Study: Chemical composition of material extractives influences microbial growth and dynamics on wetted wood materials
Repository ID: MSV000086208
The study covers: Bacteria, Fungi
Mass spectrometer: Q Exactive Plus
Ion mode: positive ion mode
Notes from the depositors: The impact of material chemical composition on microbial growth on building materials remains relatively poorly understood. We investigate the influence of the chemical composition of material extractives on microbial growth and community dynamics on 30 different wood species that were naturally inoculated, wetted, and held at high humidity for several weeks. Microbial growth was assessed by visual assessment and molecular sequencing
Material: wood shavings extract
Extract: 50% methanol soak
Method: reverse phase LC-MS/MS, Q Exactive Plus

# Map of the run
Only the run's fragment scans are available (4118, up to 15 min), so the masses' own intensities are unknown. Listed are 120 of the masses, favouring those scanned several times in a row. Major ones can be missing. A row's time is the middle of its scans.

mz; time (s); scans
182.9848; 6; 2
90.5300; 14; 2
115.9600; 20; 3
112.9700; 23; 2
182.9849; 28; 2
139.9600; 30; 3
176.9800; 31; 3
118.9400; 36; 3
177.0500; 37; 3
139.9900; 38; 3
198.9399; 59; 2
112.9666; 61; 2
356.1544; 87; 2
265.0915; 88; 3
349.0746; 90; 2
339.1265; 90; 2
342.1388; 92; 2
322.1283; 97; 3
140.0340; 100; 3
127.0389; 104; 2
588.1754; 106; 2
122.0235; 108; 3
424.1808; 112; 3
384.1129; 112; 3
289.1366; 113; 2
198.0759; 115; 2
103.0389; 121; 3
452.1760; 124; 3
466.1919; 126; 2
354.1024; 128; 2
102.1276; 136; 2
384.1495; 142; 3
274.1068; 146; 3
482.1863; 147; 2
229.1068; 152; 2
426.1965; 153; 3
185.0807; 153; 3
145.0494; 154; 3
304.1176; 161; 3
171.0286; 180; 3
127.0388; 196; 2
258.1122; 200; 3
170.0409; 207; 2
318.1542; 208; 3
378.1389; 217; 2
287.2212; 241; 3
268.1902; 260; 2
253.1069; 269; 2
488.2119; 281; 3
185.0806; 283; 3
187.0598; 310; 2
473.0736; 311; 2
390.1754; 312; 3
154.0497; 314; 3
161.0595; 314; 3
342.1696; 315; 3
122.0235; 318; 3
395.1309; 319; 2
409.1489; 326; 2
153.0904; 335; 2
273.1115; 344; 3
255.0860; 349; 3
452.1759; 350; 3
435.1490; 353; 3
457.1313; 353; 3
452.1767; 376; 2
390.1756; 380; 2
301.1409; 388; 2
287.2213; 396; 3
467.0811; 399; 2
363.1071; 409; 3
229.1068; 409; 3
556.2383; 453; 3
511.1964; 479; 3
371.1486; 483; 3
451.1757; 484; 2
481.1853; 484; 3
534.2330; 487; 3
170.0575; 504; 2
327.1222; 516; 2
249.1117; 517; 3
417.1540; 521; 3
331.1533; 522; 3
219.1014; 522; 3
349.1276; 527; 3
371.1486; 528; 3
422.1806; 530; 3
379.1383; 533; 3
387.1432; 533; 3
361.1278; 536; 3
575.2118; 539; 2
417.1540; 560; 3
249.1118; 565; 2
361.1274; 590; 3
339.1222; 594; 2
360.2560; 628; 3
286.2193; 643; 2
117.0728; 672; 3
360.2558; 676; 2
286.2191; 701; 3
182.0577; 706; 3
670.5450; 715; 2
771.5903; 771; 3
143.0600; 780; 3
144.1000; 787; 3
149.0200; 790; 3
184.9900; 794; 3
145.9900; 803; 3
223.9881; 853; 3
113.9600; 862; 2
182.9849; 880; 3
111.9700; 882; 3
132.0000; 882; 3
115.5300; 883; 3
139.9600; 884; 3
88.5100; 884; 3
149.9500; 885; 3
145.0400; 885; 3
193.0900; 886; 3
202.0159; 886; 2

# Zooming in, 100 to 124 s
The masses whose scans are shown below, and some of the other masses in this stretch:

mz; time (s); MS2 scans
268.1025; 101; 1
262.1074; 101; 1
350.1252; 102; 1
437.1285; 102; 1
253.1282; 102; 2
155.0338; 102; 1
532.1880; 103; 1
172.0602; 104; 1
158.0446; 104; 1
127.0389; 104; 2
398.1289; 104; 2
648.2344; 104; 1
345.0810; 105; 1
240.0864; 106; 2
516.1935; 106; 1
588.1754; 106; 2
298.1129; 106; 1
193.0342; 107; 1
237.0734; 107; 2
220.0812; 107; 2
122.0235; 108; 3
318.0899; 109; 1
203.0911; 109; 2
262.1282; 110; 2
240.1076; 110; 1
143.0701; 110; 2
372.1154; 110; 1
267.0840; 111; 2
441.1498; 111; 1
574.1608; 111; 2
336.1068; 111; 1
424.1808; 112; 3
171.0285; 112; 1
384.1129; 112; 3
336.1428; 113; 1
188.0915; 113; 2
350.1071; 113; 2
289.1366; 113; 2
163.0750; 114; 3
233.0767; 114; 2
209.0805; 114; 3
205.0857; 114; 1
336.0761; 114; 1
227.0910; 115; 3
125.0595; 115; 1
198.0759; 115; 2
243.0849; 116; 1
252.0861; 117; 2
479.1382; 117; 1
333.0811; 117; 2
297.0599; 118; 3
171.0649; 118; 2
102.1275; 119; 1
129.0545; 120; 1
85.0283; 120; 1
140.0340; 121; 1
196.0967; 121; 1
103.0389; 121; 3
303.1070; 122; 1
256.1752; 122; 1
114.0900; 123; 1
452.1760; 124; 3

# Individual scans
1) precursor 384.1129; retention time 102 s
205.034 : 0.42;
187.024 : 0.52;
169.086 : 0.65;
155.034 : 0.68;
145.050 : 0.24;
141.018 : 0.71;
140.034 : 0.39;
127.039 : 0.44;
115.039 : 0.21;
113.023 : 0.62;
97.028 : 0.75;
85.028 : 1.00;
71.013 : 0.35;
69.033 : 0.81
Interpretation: Ion formula probably C13H22NO12+.
Fragment ions:
  69.033 C4H5O+
  71.013 C3H3O2+
  85.028 C4H5O2+
  97.028 C5H5O2+
  113.023 C5H5O3+
  115.039 C5H7O3+
  127.039 C6H7O3+
  141.018 C6H5O4+
  145.050 C6H9O4+
  155.034 C7H7O4+
  169.086 C9H13O3+
  187.024 C7H7O6+ (C6H15NO6 lost)
  205.034 C7H9O7+ (C6H13NO5 lost)

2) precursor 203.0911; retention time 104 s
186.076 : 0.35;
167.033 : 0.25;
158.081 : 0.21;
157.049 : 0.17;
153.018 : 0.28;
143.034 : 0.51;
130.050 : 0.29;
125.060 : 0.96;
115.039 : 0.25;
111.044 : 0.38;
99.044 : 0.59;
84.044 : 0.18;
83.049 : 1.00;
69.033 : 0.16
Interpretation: Ion formula C9H15O5+; adduct and structure open.
Fragment ions:
  69.033 C4H5O+ (C5H10O4 lost)
  83.049 C5H7O+ (C4H8O4 lost)
  99.044 C5H7O2+ (C4H8O3 lost)
  111.044 C6H7O2+ (C3H8O3 lost)
  115.039 C5H7O3+ (C4H8O2 lost)
  125.060 C7H9O2+ (C2H6O3 lost)
  143.034 C6H7O4+ (C3H8O lost)
  157.049 C7H9O4+ (C2H6O lost)

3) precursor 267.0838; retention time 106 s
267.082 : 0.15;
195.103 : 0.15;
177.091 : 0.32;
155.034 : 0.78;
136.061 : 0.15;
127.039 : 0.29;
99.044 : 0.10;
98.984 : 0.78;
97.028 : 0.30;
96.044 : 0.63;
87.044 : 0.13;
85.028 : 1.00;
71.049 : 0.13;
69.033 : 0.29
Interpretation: Low-mass fragments fit 155.034 C7H7O4+, 136.061 C5H6N5+, 127.039 C6H7O3+, 99.044 C5H7O2+, 97.028 C5H5O2+, 96.044 C5H6NO+, 87.044 C4H7O2+, 85.028 C4H5O2+, 71.049 C4H7O+, 69.033 C4H5O+. Commonly read as 136.061 (protonated adenine), though other structures fit. Tentative formulas, best first: C11H16NaO6+ 0.10. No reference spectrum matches.

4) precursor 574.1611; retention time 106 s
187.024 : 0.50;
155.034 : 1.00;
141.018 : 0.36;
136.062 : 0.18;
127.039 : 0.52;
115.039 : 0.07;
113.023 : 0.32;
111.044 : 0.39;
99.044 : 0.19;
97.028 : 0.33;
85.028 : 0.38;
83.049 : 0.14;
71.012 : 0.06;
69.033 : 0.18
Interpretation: Ion formula probably C20H32NO18+.
Fragment ions:
  69.033 C4H5O+
  71.012 C3H3O2+
  83.049 C5H7O+
  85.028 C4H5O2+
  97.028 C5H5O2+
  99.044 C5H7O2+
  111.044 C6H7O2+
  113.023 C5H5O3+
  115.039 C5H7O3+
  127.039 C6H7O3+
  141.018 C6H5O4+
  155.034 C7H7O4+
  187.024 C7H7O6+

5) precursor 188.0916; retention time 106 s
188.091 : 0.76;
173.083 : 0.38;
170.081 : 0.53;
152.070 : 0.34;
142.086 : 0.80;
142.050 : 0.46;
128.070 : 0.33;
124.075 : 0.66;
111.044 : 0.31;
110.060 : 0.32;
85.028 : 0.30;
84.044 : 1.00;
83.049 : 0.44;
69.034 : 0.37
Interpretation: C8H14NO4+; most likely C8H13NO4 as [M+H]+. No structure assigned.
Fragment ions:
  69.034 C4H5O+ (C4H9NO3 lost)
  83.049 C5H7O+ (C3H7NO3 lost)
  84.044 C4H6NO+ (C4H8O3 lost)
  85.028 C4H5O2+ (C4H9NO2 lost)
  110.060 C6H8NO+ (C2H6O3 lost)
  111.044 C6H7O2+ (C2H7NO2 lost)
  124.075 C7H10NO+ (CH2O2 + H2O lost)
  128.070 C6H10NO2+ (C2H4O2 lost)
  142.050 C6H8NO3+ (C2H6O lost)
  142.086 C7H12NO2+ (CH2O2 lost)
  152.070 C8H10NO2+ (2 H2O lost)
  170.081 C8H12NO3+ (H2O lost)
  188.091 precursor

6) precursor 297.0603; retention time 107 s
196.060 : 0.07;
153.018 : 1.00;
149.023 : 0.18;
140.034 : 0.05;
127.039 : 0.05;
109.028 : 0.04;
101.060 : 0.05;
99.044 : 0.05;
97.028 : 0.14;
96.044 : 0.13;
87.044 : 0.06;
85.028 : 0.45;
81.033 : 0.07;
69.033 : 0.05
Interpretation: Ion formula probably C13H13O8+.
Fragment ions:
  69.033 C4H5O+
  81.033 C5H5O+
  85.028 C4H5O2+
  87.044 C4H7O2+
  97.028 C5H5O2+
  99.044 C5H7O2+ (C8H6O6 lost)
  101.060 C5H9O2+ (C8H4O6 lost)
  109.028 C6H5O2+ (C7H8O6 lost)
  127.039 C6H7O3+ (C7H6O5 lost)
  149.023 C8H5O3+ (C5H8O5 lost)
  153.018 C7H5O4+ (C6H8O4 lost)

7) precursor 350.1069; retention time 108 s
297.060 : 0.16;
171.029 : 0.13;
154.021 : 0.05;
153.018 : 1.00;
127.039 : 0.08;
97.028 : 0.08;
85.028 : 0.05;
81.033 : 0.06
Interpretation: C13H20NO10+; most likely C13H16O10 as [M+NH4]+. No structure assigned. Likely class: Benzene and substituted derivatives.
Fragment ions:
  81.033 C5H5O+
  85.028 C4H5O2+
  97.028 C5H5O2+
  127.039 C6H7O3+
  153.018 C7H5O4+ (C6H15NO6 lost)
  171.029 C7H7O5+ (C6H13NO5 lost)
  297.060 C13H13O8+ (2 H2O + NH3 lost)
Possible structures for C13H16O10 [M+NH4]+ (probability):
  6-O-galloyl-glucose, O=C(OCC1OC(O)C(O)C(O)C1O)c1cc(O)c(O)c(O)c1 (17%)
  6-O-Galloylglucose, O=CC(O)C(O)C(O)C(O)COC(=O)c1cc(O)c(O)c(O)c1 (4%)
  not listed (79%)

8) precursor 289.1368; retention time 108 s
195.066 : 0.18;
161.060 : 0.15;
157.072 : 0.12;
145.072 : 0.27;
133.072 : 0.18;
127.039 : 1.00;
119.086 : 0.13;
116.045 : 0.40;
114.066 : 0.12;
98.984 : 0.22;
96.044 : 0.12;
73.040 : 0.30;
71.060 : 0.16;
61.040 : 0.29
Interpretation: Low-mass fragments fit 119.086 C9H11+, 114.066 C4H8N3O+, 96.044 C5H6NO+, 73.040 C2H5N2O+, 71.060 C3H7N2+. Formula: undetermined. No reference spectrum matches.

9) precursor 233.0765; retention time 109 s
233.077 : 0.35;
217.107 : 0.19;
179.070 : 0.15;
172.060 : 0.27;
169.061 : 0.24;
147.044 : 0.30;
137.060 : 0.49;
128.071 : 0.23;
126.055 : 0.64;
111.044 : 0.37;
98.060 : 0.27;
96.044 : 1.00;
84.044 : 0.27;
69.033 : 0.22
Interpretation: C8H13N2O6+; most likely C8H12N2O6 as [M+H]+. No structure assigned.
Fragment ions:
  69.033 C4H5O+ (C4H8N2O5 lost)
  84.044 C4H6NO+ (C4H7NO5 lost)
  96.044 C5H6NO+ (C3H7NO5 lost)
  98.060 C5H8NO+ (C3H5NO5 lost)
  111.044 C6H7O2+ (C2H6N2O4 lost)
  126.055 C6H8NO2+ (C2H5NO4 lost)
  128.071 C6H10NO2+ (C2H3NO4 lost)
  169.061 C7H9N2O3+ (CH2O2 + H2O lost)
  172.060 C7H10NO4+ (CH3NO2 lost)
  233.077 precursor

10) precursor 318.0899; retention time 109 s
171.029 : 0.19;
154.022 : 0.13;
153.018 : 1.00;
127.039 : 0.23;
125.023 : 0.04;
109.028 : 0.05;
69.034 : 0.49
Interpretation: Low-mass fragments fit 127.039 C6H7O3+, 109.028 C6H5O2+, 69.034 C4H5O+. Formula: undetermined. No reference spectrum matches.

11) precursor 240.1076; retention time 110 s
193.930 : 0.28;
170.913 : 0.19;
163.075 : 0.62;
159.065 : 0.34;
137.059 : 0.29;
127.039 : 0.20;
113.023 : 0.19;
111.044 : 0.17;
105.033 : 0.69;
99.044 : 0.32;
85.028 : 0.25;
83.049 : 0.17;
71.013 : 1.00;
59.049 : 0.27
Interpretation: C8H18NO7+; most likely C8H14O7 as [M+NH4]+. No structure assigned.
Fragment ions:
  59.049 C3H7O+ (C5H11NO6 lost)
  71.013 C3H3O2+
  83.049 C5H7O+
  85.028 C4H5O2+
  99.044 C5H7O2+
  105.033 C7H5O+
  111.044 C6H7O2+
  113.023 C5H5O3+
  127.039 C6H7O3+
  159.065 C7H11O4+

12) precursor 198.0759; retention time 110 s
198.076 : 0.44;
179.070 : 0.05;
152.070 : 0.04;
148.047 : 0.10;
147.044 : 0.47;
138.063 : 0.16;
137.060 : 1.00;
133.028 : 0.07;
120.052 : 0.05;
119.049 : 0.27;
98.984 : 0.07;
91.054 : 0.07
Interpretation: Ion formula C9H12NO4+; adduct and structure open.
Fragment ions:
  91.054 C7H7+ (C2H5NO4 lost)
  119.049 C8H7O+ (CH5NO3 lost)
  133.028 C8H5O2+
  137.060 C8H9O2+ (CH3NO2 lost)
  152.070 C8H10NO2+ (CH2O2 lost)
  198.076 precursor

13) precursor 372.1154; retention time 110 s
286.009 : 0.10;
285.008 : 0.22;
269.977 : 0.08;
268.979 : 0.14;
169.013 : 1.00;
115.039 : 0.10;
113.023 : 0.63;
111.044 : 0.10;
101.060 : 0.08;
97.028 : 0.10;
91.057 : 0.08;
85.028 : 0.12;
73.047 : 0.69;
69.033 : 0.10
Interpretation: Low-mass fragments fit 115.039 C5H7O3+, 113.023 C5H5O3+, 111.044 C6H7O2+, 101.060 C5H9O2+, 97.028 C5H5O2+, 85.028 C4H5O2+, 69.033 C4H5O+. Formula: undetermined. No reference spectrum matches.

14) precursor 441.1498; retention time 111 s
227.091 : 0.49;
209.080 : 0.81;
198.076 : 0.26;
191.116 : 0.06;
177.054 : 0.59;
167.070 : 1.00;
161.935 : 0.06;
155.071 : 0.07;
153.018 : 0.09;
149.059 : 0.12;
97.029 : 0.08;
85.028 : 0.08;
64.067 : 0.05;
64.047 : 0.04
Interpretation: Tentative formulas, best first: C19H25N2O10+ 0.83. The first would be C19H24N2O10 as [M+H]+. Assuming C19H25N2O10+: fragments: 227.091 C11H15O5+, 209.080 C11H13O4+, 198.076 C9H12NO4+, 177.054 C10H9O3+, 167.070 C9H11O3+, 155.071 C8H11O3+, 153.018 C7H5O4+, 149.059 C9H9O2+, 97.029 C5H5O2+, 85.028 C4H5O2+. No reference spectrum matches.

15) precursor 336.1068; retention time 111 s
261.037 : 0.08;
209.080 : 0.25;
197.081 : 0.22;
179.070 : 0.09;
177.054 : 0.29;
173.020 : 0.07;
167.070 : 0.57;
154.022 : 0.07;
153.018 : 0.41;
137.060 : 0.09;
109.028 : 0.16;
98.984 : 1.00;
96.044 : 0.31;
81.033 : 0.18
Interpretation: Low-mass fragments fit 137.060 C8H9O2+, 109.028 C6H5O2+, 96.044 C5H6NO+, 81.033 C5H5O+. Formula: undetermined. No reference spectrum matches.

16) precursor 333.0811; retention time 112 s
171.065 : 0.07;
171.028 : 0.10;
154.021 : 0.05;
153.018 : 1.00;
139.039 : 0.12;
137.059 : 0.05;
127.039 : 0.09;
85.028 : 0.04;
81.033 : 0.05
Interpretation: Elutes with scan 7, and the two masses fit one molecule, C13H16O10, as [M+NH4]+ there and [M+H]+ here. So this ion is probably C13H17O10+.
Fragment ions:
  81.033 C5H5O+
  85.028 C4H5O2+
  127.039 C6H7O3+
  137.059 C8H9O2+ (C5H8O8 lost)
  139.039 C7H7O3+ (C6H10O7 lost)
  153.018 C7H5O4+ (C6H12O6 lost)
  171.028 C7H7O5+ (C6H10O5 lost)
  171.065 C8H11O4+ (C5H6O6 lost)

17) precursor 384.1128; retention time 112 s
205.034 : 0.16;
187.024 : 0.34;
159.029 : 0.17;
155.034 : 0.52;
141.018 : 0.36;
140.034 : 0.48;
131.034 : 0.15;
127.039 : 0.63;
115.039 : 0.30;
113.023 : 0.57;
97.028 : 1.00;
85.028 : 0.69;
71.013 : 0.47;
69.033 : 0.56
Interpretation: Ion formula probably C13H22NO12+.
Fragment ions:
  69.033 C4H5O+
  71.013 C3H3O2+
  85.028 C4H5O2+
  97.028 C5H5O2+
  113.023 C5H5O3+
  115.039 C5H7O3+
  127.039 C6H7O3+
  131.034 C5H7O4+
  141.018 C6H5O4+
  155.034 C7H7O4+
  159.029 C6H7O5+
  187.024 C7H7O6+ (C6H15NO6 lost)
  205.034 C7H9O7+ (C6H13NO5 lost)

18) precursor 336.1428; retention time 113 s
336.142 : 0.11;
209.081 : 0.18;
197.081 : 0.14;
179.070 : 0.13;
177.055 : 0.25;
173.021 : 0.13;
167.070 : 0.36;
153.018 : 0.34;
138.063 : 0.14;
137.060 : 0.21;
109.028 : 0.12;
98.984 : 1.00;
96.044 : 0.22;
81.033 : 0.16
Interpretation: Low-mass fragments fit 137.060 C8H9O2+, 109.028 C6H5O2+, 96.044 C5H6NO+, 81.033 C5H5O+. Formula: undetermined. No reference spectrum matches.

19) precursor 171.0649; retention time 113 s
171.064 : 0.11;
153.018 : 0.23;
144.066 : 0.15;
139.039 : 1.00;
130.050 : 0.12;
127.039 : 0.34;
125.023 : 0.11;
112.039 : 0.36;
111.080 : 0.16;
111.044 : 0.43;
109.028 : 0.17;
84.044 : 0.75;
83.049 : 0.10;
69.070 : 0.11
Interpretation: C8H11O4+; most likely C8H10O4 as [M+H]+. No structure assigned.
Fragment ions:
  69.070 C5H9+ (C3H2O4 lost)
  83.049 C5H7O+ (C3H4O3 lost)
  109.028 C6H5O2+ (C2H6O2 lost)
  111.044 C6H7O2+ (C2H4O2 lost)
  125.023 C6H5O3+ (C2H6O lost)
  127.039 C6H7O3+ (C2H4O lost)
  139.039 C7H7O3+ (CH4O lost)
  171.064 precursor

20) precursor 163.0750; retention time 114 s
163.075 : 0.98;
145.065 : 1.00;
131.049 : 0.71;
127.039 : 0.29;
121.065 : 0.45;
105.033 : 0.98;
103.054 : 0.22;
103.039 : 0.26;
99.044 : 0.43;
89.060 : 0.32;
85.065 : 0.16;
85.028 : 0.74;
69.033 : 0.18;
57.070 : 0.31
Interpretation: Ion formula C10H11O2+; adduct and structure open.
Fragment ions:
  69.033 C4H5O+ (C6H6O lost)
  85.028 C4H5O2+ (C6H6 lost)
  99.044 C5H7O2+ (C5H4 lost)
  103.054 C8H7+ (C2H4O2 lost)
  105.033 C7H5O+ (C3H6O lost)
  121.065 C8H9O+ (C2H2O lost)
  131.049 C9H7O+ (CH4O lost)
  145.065 C10H9O+ (H2O lost)
  163.075 precursor

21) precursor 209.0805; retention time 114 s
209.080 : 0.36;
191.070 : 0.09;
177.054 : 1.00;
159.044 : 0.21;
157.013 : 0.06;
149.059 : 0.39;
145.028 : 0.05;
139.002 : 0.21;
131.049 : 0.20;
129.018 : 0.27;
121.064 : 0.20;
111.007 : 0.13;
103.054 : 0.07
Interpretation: Ion formula C11H13O4+; adduct and structure open.
Fragment ions:
  103.054 C8H7+ (C3H6O4 lost)
  111.007 C5H3O3+ (C6H10O lost)
  121.064 C8H9O+ (C3H4O3 lost)
  129.018 C5H5O4+ (C6H8 lost)
  131.049 C9H7O+ (C2H6O3 lost)
  145.028 C9H5O2+
  149.059 C9H9O2+ (C2H4O2 lost)
  159.044 C10H7O2+
  177.054 C10H9O3+ (CH4O lost)
  191.070 C11H11O3+ (H2O lost)
  209.080 precursor

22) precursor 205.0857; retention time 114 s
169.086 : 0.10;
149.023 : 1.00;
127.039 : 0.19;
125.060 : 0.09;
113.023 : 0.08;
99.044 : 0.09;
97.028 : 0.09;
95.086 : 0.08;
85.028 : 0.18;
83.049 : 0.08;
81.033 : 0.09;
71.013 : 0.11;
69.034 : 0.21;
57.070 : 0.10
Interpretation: Ion formula C12H13O3+; adduct and structure open.
Fragment ions:
  57.070 C4H9+ (C8H4O3 lost)
  69.034 C4H5O+ (C8H8O2 lost)
  71.013 C3H3O2+ (C9H10O lost)
  81.033 C5H5O+ (C7H8O2 lost)
  83.049 C5H7O+ (C7H6O2 lost)
  85.028 C4H5O2+ (C8H8O lost)
  97.028 C5H5O2+ (C7H8O lost)
  99.044 C5H7O2+ (C7H6O lost)
  113.023 C5H5O3+ (C7H8 lost)
  125.060 C7H9O2+ (C5H4O lost)
  127.039 C6H7O3+ (C6H6 lost)
  149.023 C8H5O3+ (C4H8 lost)

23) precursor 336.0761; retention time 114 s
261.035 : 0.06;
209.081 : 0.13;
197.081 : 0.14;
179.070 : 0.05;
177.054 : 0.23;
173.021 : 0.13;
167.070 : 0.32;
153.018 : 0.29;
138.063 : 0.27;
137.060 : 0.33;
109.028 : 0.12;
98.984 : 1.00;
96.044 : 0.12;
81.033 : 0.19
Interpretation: Low-mass fragments fit 109.028 C6H5O2+, 96.044 C5H6NO+, 81.033 C5H5O+. Formula: undetermined. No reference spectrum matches.

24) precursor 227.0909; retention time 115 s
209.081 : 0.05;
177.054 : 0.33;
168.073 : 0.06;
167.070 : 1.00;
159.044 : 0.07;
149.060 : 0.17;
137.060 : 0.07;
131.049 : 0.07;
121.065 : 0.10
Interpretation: Ion formula C11H15O5+; adduct and structure open.
Fragment ions:
  121.065 C8H9O+ (C3H6O4 lost)
  131.049 C9H7O+
  137.060 C8H9O2+ (C3H6O3 lost)
  149.060 C9H9O2+ (C2H6O3 lost)
  159.044 C10H7O2+
  167.070 C9H11O3+ (C2H4O2 lost)
  177.054 C10H9O3+
  209.081 C11H13O4+ (H2O lost)

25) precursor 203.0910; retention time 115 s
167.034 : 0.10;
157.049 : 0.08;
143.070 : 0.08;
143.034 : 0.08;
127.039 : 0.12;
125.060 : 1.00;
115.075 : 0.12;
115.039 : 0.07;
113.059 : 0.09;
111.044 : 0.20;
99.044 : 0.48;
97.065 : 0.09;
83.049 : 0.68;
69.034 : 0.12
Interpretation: Ion formula C9H15O5+; adduct and structure open.
Fragment ions:
  69.034 C4H5O+ (C5H10O4 lost)
  83.049 C5H7O+ (C4H8O4 lost)
  97.065 C6H9O+ (C3H6O4 lost)
  99.044 C5H7O2+ (C4H8O3 lost)
  111.044 C6H7O2+ (C3H8O3 lost)
  113.059 C6H9O2+ (C3H6O3 lost)
  115.039 C5H7O3+ (C4H8O2 lost)
  115.075 C6H11O2+ (C3H4O3 lost)
  125.060 C7H9O2+ (C2H6O3 lost)
  127.039 C6H7O3+ (C3H8O2 lost)
  143.034 C6H7O4+ (C3H8O lost)
  143.070 C7H11O3+ (C2H4O2 lost)
  157.049 C7H9O4+ (C2H6O lost)

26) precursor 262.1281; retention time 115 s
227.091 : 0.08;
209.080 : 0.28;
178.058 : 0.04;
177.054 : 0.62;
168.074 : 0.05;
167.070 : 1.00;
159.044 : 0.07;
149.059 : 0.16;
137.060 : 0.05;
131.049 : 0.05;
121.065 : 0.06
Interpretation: [M+NH4]+ of C11H16O6; best candidate, uncertain: 1-(4-hydroxy-3,5-dimethoxyphenyl)propane-1,2,3-triol, COc1cc(C(O)C(O)CO)cc(OC)c1O. Likely class: Phenols.
Fragment ions:
  121.065 C8H9O+
  131.049 C9H7O+
  137.060 C8H9O2+
  149.059 C9H9O2+
  159.044 C10H7O2+
  167.070 C9H11O3+
  177.054 C10H9O3+
  209.080 C11H13O4+ (2 H2O + NH3 lost)
  227.091 C11H15O5+ (H2O + NH3 lost)
Possible structures for C11H16O6 [M+NH4]+ (probability):
  1-(4-hydroxy-3,5-dimethoxyphenyl)propane-1,2,3-triol, COc1cc(C(O)C(O)CO)cc(OC)c1O (52%)
  not listed (48%)

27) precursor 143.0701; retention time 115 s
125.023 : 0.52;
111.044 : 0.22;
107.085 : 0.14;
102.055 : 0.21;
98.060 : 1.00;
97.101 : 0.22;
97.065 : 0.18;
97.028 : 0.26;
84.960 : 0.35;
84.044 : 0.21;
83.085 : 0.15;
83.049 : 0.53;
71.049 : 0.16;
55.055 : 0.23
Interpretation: C7H11O3+; most likely C7H10O3 as [M+H]+. No structure assigned. Some main peaks are unassigned, so the spectrum may be mixed.

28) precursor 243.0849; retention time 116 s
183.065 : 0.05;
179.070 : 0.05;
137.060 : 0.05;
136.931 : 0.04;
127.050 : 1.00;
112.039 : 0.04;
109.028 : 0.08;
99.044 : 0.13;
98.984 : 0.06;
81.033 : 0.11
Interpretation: Mass differences fit C6H10O5 to 81.033. Low-mass fragments fit 127.050 C5H7N2O2+, 109.028 C6H5O2+, 99.044 C5H7O2+, 81.033 C5H5O+. Formula: undetermined. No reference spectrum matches.

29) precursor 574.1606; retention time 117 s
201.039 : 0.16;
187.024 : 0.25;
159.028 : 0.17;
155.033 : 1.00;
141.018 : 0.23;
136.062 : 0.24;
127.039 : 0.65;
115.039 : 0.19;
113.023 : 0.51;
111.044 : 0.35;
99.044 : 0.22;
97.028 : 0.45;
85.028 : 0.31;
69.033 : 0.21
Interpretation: Ion formula probably C20H32NO18+.
Fragment ions:
  69.033 C4H5O+
  85.028 C4H5O2+
  97.028 C5H5O2+
  99.044 C5H7O2+
  111.044 C6H7O2+
  113.023 C5H5O3+
  115.039 C5H7O3+
  127.039 C6H7O3+
  141.018 C6H5O4+
  155.033 C7H7O4+
  159.028 C6H7O5+
  187.024 C7H7O6+
  201.039 C8H9O6+

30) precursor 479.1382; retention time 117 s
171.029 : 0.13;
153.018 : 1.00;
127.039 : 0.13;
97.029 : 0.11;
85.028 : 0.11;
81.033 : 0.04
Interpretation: Ion formula probably C19H27O14+.
Fragment ions:
  81.033 C5H5O+
  85.028 C4H5O2+
  97.029 C5H5O2+
  127.039 C6H7O3+
  153.018 C7H5O4+
  171.029 C7H7O5+

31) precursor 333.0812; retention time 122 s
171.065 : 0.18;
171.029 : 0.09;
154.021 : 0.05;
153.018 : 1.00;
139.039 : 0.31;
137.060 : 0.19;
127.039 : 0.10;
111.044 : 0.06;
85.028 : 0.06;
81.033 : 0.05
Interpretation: This mass peaks at the same time as that of scan 7, and together they fit one molecule, C13H16O10, as [M+NH4]+ there and [M+H]+ here. The ion is then C13H17O10+.
Fragment ions:
  81.033 C5H5O+
  85.028 C4H5O2+
  111.044 C6H7O2+
  127.039 C6H7O3+
  137.060 C8H9O2+ (C5H8O8 lost)
  139.039 C7H7O3+ (C6H10O7 lost)
  153.018 C7H5O4+ (C6H12O6 lost)
  171.029 C7H7O5+ (C6H10O5 lost)
  171.065 C8H11O4+ (C5H6O6 lost)

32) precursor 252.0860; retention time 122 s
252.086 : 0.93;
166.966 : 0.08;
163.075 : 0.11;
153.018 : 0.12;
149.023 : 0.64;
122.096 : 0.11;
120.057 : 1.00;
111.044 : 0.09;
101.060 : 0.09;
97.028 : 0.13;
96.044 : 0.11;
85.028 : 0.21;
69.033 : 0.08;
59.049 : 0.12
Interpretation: C12H14NO5+; most likely C12H13NO5 as [M+H]+. No structure assigned. This scan alone may not settle the call.
Fragment ions:
  59.049 C3H7O+ (C9H7NO4 lost)
  69.033 C4H5O+ (C8H9NO4 lost)
  85.028 C4H5O2+ (C8H9NO3 lost)
  96.044 C5H6NO+ (C7H8O4 lost)
  97.028 C5H5O2+ (C7H9NO3 lost)
  101.060 C5H9O2+ (C7H5NO3 lost)
  111.044 C6H7O2+ (C6H7NO3 lost)
  120.057 C8H8O+•
  122.096 C8H12N+ (C4H2O5 lost)
  149.023 C8H5O3+ (C4H9NO2 lost)
  153.018 C7H5O4+ (C5H9NO lost)
  163.075 C10H11O2+ (C2H3NO3 lost)
  252.086 precursor

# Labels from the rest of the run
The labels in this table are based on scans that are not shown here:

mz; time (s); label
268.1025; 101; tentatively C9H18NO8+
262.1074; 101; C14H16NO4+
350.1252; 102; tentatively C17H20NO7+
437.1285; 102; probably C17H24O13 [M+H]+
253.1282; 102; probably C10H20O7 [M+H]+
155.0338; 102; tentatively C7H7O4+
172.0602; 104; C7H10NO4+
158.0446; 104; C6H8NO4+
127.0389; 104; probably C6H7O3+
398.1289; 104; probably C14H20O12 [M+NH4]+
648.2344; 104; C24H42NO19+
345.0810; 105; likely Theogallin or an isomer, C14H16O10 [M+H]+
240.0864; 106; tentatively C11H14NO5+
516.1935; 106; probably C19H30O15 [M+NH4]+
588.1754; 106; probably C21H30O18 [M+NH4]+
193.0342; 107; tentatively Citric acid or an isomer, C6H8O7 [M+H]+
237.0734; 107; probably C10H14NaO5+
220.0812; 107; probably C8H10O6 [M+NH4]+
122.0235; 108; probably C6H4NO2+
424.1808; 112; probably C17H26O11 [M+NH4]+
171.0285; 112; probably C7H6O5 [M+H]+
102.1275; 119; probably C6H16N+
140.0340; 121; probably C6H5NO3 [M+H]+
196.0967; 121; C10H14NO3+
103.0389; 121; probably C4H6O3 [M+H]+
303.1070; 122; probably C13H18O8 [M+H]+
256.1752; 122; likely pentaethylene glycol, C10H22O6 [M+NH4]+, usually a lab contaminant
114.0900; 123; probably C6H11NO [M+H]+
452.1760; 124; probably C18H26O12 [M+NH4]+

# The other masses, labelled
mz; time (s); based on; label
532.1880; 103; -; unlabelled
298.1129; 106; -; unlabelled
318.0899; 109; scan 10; unlabelled
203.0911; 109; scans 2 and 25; C9H15O5+
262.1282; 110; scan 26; tentatively 1-(4-hydroxy-3,5-dimethoxyphenyl)propane-1,2,3-triol, C11H16O6 [M+NH4]+
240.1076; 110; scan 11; probably C8H14O7 [M+NH4]+
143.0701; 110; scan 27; probably C7H10O3 [M+H]+ (the spectrum may be mixed)
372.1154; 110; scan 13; unlabelled
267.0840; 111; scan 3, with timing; probably [M+Na]+ of the molecule that gives 262.1282 (C11H16O6)
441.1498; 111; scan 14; unlabelled
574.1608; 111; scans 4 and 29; tentatively C20H32NO18+
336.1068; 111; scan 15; unlabelled
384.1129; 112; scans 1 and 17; tentatively C13H22NO12+
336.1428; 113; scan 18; unlabelled
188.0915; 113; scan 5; probably C8H13NO4 [M+H]+
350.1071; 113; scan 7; probably C13H16O10 [M+NH4]+
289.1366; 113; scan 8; unlabelled
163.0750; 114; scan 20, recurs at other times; C10H11O2+ (perhaps background, or a peak's tail)
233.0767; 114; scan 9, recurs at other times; probably C8H12N2O6 [M+H]+ (perhaps background, or a peak's tail)
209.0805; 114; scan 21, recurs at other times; C11H13O4+ (perhaps background, or a peak's tail)
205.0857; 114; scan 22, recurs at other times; C12H13O3+ (perhaps background, or a peak's tail)
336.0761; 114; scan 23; unlabelled
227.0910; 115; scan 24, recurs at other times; C11H15O5+ (perhaps background, or a peak's tail)
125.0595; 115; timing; probably [M+H-H2O]+ of the molecule that gives 143.0701 (C7H10O3)
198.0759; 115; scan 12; C9H12NO4+
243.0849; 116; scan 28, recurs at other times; unlabelled (perhaps background, or a peak's tail)
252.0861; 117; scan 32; probably C12H13NO5 [M+H]+
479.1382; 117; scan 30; tentatively C19H27O14+
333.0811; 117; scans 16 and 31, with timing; probably [M+H]+ of the molecule that gives 350.1071 (C13H16O10)
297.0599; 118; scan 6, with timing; probably [M+H-2H2O]+ of the molecule that gives 350.1071 (C13H16O10)
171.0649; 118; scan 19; probably C8H10O4 [M+H]+
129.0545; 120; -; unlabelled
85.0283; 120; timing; probably [M+H-H2O]+ of the molecule that gives 103.0389 (C4H6O3)

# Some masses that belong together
- At 110 s, 2 masses probably come from one molecule, tentatively 1-(4-hydroxy-3,5-dimethoxyphenyl)propane-1,2,3-triol (C11H16O6): 262.1282 [M+NH4]+ and 267.0840 [M+Na]+.
- At 110 s, 2 masses probably come from one molecule, C7H10O3: 143.0701 [M+H]+ and 125.0595 [M+H-H2O]+.
- At 113 s, 3 masses probably come from one molecule, C13H16O10: 350.1071 [M+NH4]+, 333.0811 [M+H]+ and 297.0599 [M+H-2H2O]+.
- At 121 s, 2 masses probably come from one molecule, C4H6O3: 103.0389 [M+H]+ and 85.0283 [M+H-H2O]+.